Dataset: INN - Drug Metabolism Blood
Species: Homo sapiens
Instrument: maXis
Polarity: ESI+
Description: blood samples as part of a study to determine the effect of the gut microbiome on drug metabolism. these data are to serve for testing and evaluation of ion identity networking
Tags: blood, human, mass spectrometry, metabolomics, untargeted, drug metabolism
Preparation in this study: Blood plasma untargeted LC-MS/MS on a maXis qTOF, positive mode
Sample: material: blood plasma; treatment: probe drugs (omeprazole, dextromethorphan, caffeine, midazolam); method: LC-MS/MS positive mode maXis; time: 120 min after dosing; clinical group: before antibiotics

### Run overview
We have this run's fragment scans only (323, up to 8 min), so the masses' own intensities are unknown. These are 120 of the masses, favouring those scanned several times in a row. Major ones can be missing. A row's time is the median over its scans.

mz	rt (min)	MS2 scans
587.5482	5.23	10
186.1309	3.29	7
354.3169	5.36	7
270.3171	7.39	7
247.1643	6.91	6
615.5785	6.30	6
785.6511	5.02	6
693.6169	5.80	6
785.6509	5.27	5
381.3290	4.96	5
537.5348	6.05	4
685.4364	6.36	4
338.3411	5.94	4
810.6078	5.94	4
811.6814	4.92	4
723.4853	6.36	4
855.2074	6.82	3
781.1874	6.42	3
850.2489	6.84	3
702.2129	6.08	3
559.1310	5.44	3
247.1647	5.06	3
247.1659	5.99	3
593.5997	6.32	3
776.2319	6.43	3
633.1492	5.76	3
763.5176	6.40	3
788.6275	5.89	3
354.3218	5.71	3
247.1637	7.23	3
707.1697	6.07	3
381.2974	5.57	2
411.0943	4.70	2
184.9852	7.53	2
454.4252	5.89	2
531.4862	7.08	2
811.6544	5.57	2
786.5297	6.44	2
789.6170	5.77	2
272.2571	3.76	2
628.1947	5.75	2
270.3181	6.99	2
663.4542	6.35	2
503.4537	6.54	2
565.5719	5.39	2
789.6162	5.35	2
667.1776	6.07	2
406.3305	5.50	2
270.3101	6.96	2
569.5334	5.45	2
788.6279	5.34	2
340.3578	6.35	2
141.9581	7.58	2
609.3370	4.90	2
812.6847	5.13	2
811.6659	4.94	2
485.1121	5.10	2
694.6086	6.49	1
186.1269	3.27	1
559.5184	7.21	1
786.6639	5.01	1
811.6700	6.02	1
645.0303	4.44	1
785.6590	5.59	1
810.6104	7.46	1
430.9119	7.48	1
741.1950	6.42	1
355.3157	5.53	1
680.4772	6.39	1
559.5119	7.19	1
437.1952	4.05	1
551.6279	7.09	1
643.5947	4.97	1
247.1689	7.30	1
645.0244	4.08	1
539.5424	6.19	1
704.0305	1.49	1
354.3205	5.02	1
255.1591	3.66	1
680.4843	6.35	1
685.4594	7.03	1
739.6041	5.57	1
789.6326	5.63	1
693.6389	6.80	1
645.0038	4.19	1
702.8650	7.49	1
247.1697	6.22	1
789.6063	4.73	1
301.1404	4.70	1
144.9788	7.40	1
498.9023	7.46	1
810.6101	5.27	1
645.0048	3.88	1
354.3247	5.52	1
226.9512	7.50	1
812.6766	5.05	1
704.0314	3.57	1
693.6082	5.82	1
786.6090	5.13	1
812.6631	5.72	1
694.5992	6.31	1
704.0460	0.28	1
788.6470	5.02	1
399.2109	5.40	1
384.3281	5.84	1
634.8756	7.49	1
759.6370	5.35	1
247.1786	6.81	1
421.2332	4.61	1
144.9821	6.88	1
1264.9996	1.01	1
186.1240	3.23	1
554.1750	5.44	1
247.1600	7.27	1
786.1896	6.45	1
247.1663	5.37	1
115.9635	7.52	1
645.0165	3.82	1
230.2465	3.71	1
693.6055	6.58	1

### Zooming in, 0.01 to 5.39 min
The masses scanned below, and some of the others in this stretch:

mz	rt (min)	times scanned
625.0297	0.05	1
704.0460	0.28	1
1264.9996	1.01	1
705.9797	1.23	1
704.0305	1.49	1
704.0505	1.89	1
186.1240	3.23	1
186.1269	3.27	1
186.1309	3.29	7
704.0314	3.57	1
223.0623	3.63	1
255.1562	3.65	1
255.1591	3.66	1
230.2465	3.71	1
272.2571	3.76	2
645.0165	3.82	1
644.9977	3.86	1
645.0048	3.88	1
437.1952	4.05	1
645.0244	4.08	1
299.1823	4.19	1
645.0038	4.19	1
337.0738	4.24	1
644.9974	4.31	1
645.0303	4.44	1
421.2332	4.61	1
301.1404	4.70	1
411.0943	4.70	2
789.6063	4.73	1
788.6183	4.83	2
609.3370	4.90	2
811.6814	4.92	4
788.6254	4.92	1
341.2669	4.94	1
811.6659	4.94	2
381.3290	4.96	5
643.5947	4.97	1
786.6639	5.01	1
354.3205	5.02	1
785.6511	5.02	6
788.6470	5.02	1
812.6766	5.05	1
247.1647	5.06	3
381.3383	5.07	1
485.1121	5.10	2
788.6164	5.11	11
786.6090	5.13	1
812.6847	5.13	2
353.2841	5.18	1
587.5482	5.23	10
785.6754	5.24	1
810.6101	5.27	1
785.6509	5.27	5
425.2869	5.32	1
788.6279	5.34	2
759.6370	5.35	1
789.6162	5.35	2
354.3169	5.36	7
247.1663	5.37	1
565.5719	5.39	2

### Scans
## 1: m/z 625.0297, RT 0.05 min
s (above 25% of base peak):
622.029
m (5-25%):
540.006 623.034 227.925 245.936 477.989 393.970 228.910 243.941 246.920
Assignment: Reads as inorganic or metal-containing ion.

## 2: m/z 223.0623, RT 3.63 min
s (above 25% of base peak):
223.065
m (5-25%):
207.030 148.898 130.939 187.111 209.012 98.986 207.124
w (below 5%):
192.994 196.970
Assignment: Reads as siloxane background ion. A better scan would help confirm this.

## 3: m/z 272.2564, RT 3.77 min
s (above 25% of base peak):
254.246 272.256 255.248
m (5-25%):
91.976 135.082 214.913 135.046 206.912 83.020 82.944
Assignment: Composition C16H34NO2+; not identified further.
Structure candidates for C16H33NO2 [M+H]+, most likely first: 3-dehydrohexadecasphinganine, CCCCCCCCCCCCCC(=O)C(N)CO 0.11 | 2-hydroxy-N-methylpentadecanamide, CCCCCCCCCCCCCC(O)C(=O)NC 0.04 | something else 0.85

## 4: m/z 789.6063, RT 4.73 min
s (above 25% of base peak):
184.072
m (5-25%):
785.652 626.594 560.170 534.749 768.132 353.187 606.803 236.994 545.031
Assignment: Tentative composition C43H84N2O8P+. What was isolated is the M+2 isotope of that ion.

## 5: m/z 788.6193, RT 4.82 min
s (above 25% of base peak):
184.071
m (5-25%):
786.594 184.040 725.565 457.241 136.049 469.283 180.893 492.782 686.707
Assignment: phosphatidylcholine; PC 36:1; C44H86NO8P; [M+H]+.

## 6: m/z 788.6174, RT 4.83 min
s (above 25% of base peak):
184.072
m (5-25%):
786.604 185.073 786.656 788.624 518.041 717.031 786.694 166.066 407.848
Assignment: Fragments are those of a phosphatidylcholine. Mass fits PC 36:1, C44H86NO8P, as [M+H]+.

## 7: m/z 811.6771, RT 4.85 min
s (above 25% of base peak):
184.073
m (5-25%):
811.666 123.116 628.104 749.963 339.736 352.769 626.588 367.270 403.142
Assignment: Ion C47H92N2O6P+, likely [M+H]+ of C47H91N2O6P; structure open. Likely class: Sphingolipids. A better scan would help confirm this.

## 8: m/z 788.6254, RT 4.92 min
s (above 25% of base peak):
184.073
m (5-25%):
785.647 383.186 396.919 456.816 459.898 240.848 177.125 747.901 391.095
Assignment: Probably PC 36:1, C44H86NO8P, as [M+H]+. A better scan would help confirm this.

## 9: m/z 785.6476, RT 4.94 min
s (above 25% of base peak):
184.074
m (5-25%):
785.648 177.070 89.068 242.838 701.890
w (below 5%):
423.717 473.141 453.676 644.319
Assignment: Ion C45H90N2O6P+, likely [M+H]+ of C45H89N2O6P; structure open.

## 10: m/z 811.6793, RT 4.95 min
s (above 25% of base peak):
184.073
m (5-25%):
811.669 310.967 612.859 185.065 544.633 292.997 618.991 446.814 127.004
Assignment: Tentative composition C47H92N2O6P+. A better scan would help confirm this.

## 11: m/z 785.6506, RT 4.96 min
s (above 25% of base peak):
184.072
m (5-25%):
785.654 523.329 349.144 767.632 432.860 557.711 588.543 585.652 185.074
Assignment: Fragments are those of a sphingomyelin. Mass fits SM 40:2;O2, C45H89N2O6P, as [M+H]+.

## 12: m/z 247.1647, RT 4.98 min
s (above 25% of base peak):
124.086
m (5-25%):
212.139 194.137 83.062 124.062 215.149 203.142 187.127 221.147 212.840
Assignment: Tentative composition C12H19N6+. A better scan would help confirm this.

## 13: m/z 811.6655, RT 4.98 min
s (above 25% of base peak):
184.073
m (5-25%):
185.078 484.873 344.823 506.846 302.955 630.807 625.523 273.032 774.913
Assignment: sphingomyelin; SM 42:3;O2; C47H91N2O6P; [M+H]+.

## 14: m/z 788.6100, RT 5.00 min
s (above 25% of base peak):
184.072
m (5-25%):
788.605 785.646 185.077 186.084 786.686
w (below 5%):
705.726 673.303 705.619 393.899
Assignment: Probably PC 36:1, C44H86NO8P, as [M+H]+.

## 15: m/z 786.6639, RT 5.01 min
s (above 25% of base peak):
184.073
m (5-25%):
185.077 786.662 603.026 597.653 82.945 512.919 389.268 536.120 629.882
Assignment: A weak lead: SM 40:2;O2, C45H89N2O6P, [M+H]+. What was isolated is the M+1 isotope of that ion.

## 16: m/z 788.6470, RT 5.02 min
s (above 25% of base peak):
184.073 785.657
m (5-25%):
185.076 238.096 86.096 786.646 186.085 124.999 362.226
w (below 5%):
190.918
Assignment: A weak lead: PC O-37:1, C45H90NO7P, [M+H]+.

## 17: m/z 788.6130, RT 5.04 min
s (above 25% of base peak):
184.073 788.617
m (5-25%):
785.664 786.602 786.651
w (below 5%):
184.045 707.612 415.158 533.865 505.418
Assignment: Lipid: PC 36:1 (C44H86NO8P, [M+H]+). Only the total of carbons and double bonds is known.

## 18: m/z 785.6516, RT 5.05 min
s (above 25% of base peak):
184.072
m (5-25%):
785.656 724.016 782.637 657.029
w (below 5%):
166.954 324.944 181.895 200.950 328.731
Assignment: Probably SM 40:2;O2, C45H89N2O6P, as [M+H]+.

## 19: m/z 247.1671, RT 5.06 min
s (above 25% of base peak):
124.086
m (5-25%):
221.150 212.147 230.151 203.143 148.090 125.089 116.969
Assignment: Fragments: 221.150 C10H17N6+, 124.086 C6H10N3+. Tentative composition C12H19N6+.

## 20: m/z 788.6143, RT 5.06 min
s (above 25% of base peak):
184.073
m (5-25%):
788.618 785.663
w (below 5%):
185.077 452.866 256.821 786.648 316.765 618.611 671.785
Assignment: Lipid: PC 36:1 (C44H86NO8P, [M+H]+). Sum composition; the individual chains are not resolved.

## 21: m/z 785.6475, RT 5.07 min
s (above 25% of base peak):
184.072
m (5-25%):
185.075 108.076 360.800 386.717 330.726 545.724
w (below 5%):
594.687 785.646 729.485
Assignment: Probably SM 40:2;O2, C45H89N2O6P, as [M+H]+.

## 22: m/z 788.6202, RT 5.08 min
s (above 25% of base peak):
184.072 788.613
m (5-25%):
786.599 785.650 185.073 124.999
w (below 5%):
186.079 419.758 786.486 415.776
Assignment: Lipid: PC 36:1 (C44H86NO8P, [M+H]+). Only the total of carbons and double bonds is known.

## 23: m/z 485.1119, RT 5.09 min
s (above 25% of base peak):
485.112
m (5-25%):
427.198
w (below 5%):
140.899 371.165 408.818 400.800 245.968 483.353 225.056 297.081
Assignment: Tentative composition C23H21F3N2NaO3S+. Another ion of the same compound would help confirm this.

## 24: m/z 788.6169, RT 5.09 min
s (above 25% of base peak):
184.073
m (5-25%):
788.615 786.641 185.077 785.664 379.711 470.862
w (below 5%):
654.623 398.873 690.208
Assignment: Fragments are those of a phosphatidylcholine. Mass fits PC 36:1, C44H86NO8P, as [M+H]+.

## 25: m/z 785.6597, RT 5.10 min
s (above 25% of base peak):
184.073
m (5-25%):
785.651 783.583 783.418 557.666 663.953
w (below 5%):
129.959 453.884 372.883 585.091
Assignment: Probably SM 40:2;O2, C45H89N2O6P, as [M+H]+.

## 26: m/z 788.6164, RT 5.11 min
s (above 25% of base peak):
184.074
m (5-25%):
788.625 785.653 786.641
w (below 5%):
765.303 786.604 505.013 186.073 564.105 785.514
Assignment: PC 36:1, C44H86NO8P, [M+H]+; phosphatidylcholine by its class-specific fragments. Only the total of carbons and double bonds is known.

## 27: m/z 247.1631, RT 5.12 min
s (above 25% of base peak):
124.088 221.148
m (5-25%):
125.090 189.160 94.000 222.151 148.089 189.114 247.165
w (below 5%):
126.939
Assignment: Tentative composition C12H19N6+.

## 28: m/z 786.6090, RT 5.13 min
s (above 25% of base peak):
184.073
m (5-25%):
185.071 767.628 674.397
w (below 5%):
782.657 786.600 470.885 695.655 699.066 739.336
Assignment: Tentative composition C44H85NO8P+. Likely class: Glycerophospholipids. A better scan would help confirm this.

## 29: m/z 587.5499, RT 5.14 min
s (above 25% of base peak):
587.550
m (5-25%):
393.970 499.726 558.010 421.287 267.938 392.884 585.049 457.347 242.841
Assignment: Tentative composition C36H72N2NaO2+. Another ion of the same compound would help confirm this.

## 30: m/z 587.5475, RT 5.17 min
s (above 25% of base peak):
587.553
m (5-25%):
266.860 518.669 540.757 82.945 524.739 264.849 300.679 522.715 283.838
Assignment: Tentative composition C36H72N2NaO2+. Another ion of the same compound would help confirm this.

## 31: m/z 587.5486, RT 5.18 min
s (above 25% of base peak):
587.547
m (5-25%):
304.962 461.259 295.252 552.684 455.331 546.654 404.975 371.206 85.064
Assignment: Composition C36H72N2NaO2+; not identified further. Another ion of the same compound would help confirm this.

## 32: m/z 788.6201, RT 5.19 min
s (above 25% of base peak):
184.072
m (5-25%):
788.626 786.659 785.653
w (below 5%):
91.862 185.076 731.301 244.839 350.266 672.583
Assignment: [M+H]+ of PC 36:1, C44H86NO8P (rule-based lipid annotation). Only the total of carbons and double bonds is known.

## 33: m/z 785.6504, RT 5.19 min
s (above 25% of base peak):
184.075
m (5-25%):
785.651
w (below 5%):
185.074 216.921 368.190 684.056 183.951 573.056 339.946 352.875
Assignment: SM 40:2;O2, C45H89N2O6P, [M+H]+; sphingomyelin by its class-specific fragments. Sum composition; the individual chains are not resolved.

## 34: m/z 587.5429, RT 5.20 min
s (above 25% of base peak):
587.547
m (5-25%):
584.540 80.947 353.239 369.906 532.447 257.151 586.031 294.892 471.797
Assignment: Tentative composition C36H72N2NaO2+. Another ion of the same compound would help confirm this.

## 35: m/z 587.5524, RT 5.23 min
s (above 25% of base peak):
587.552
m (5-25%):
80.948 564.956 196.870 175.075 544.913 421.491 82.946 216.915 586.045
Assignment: Tentative composition C36H72N2NaO2+. Another ion of the same compound would help confirm this.

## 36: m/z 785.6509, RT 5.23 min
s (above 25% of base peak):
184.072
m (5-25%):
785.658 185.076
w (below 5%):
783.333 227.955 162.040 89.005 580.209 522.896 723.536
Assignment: [M+H]+ of SM 40:2;O2, C45H89N2O6P (rule-based lipid annotation).

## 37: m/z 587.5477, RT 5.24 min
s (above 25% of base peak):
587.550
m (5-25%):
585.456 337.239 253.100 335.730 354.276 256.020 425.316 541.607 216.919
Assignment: Composition C36H72N2NaO2+; not identified further. Another ion of the same compound would help confirm this.

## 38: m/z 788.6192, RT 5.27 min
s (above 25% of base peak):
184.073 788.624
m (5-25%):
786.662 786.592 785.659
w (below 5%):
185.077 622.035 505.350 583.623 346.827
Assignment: Level 3: PC 36:1 | C44H86NO8P | [M+H]+.

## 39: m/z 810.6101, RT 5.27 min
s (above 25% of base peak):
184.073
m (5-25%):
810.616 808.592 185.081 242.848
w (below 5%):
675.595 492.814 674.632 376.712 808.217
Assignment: Assigned ions: 675.595 C43H79O5+, 185.081 C9H13O4+, 184.073 C5H15NO4P+. Tentative composition C46H85NO8P+.

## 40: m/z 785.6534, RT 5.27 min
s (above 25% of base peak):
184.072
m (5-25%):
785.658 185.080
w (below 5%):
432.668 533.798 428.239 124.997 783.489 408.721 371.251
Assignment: Lipid: SM 40:2;O2 (C45H89N2O6P, [M+H]+). Sum composition; the individual chains are not resolved.

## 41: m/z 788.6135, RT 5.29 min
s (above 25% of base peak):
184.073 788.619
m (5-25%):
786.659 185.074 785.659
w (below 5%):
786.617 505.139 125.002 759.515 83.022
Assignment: PC 36:1, C44H86NO8P, [M+H]+; phosphatidylcholine by its class-specific fragments.

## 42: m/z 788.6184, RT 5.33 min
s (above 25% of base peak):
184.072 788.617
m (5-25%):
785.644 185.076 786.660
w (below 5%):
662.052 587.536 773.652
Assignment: Level 3: PC 36:1 | C44H86NO8P | [M+H]+.

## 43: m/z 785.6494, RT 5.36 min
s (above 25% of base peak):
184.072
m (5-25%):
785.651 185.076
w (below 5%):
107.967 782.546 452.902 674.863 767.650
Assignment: Lipid: SM 40:2;O2 (C45H89N2O6P, [M+H]+).

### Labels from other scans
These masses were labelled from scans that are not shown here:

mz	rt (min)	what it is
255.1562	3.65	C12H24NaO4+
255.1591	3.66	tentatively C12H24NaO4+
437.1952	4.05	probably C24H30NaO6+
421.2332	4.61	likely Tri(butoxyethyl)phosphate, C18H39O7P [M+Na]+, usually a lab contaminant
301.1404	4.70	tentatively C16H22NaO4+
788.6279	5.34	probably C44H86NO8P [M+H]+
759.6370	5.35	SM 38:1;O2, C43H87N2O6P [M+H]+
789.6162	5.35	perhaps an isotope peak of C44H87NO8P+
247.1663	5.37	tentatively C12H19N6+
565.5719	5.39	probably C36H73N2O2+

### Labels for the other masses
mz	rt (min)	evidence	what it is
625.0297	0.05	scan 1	probably an inorganic or metal-containing ion
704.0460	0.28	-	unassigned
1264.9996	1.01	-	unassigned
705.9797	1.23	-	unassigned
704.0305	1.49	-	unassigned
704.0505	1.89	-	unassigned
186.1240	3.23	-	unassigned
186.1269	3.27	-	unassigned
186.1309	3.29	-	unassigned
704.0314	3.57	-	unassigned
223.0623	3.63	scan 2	probably a siloxane background ion
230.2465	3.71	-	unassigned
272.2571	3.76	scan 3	C16H34NO2+
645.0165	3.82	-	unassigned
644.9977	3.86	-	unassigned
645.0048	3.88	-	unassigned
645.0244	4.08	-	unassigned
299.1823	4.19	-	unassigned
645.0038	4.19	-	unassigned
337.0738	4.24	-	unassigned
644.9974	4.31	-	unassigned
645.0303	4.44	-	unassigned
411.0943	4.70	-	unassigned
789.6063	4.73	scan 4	perhaps an isotope peak of C43H84N2O8P+
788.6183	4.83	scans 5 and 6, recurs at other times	PC 36:1, C44H86NO8P [M+H]+ (perhaps background, or a peak's tail)
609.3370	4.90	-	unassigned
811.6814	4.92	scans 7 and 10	probably C47H91N2O6P [M+H]+
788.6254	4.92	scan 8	likely PC 36:1, C44H86NO8P [M+H]+
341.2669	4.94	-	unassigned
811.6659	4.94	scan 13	SM 42:3;O2, C47H91N2O6P [M+H]+
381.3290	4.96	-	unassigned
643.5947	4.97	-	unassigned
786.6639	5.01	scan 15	perhaps an isotope peak of C45H90N2O6P+
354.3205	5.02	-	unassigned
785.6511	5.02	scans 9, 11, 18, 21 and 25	SM 40:2;O2, C45H89N2O6P [M+H]+
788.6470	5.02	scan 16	tentatively PC O-37:1, C45H90NO7P [M+H]+
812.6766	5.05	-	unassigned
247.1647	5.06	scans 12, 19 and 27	tentatively C12H19N6+
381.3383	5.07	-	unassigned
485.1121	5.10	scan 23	tentatively C23H21F3N2NaO3S+
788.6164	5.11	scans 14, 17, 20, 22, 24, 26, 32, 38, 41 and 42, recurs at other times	likely PC 36:1, C44H86NO8P [M+H]+ (perhaps background, or a peak's tail)
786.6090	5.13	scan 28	tentatively C44H85NO8P+
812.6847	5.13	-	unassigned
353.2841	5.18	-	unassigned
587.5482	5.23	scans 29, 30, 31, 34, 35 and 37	tentatively C36H72N2NaO2+
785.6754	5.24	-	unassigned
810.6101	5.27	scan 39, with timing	tentatively C46H85NO8P+, though it may just be [M+Na]+ of the molecule that gives 788.6279 (C44H86NO8P)
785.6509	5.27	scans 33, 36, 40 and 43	SM 40:2;O2, C45H89N2O6P [M+H]+
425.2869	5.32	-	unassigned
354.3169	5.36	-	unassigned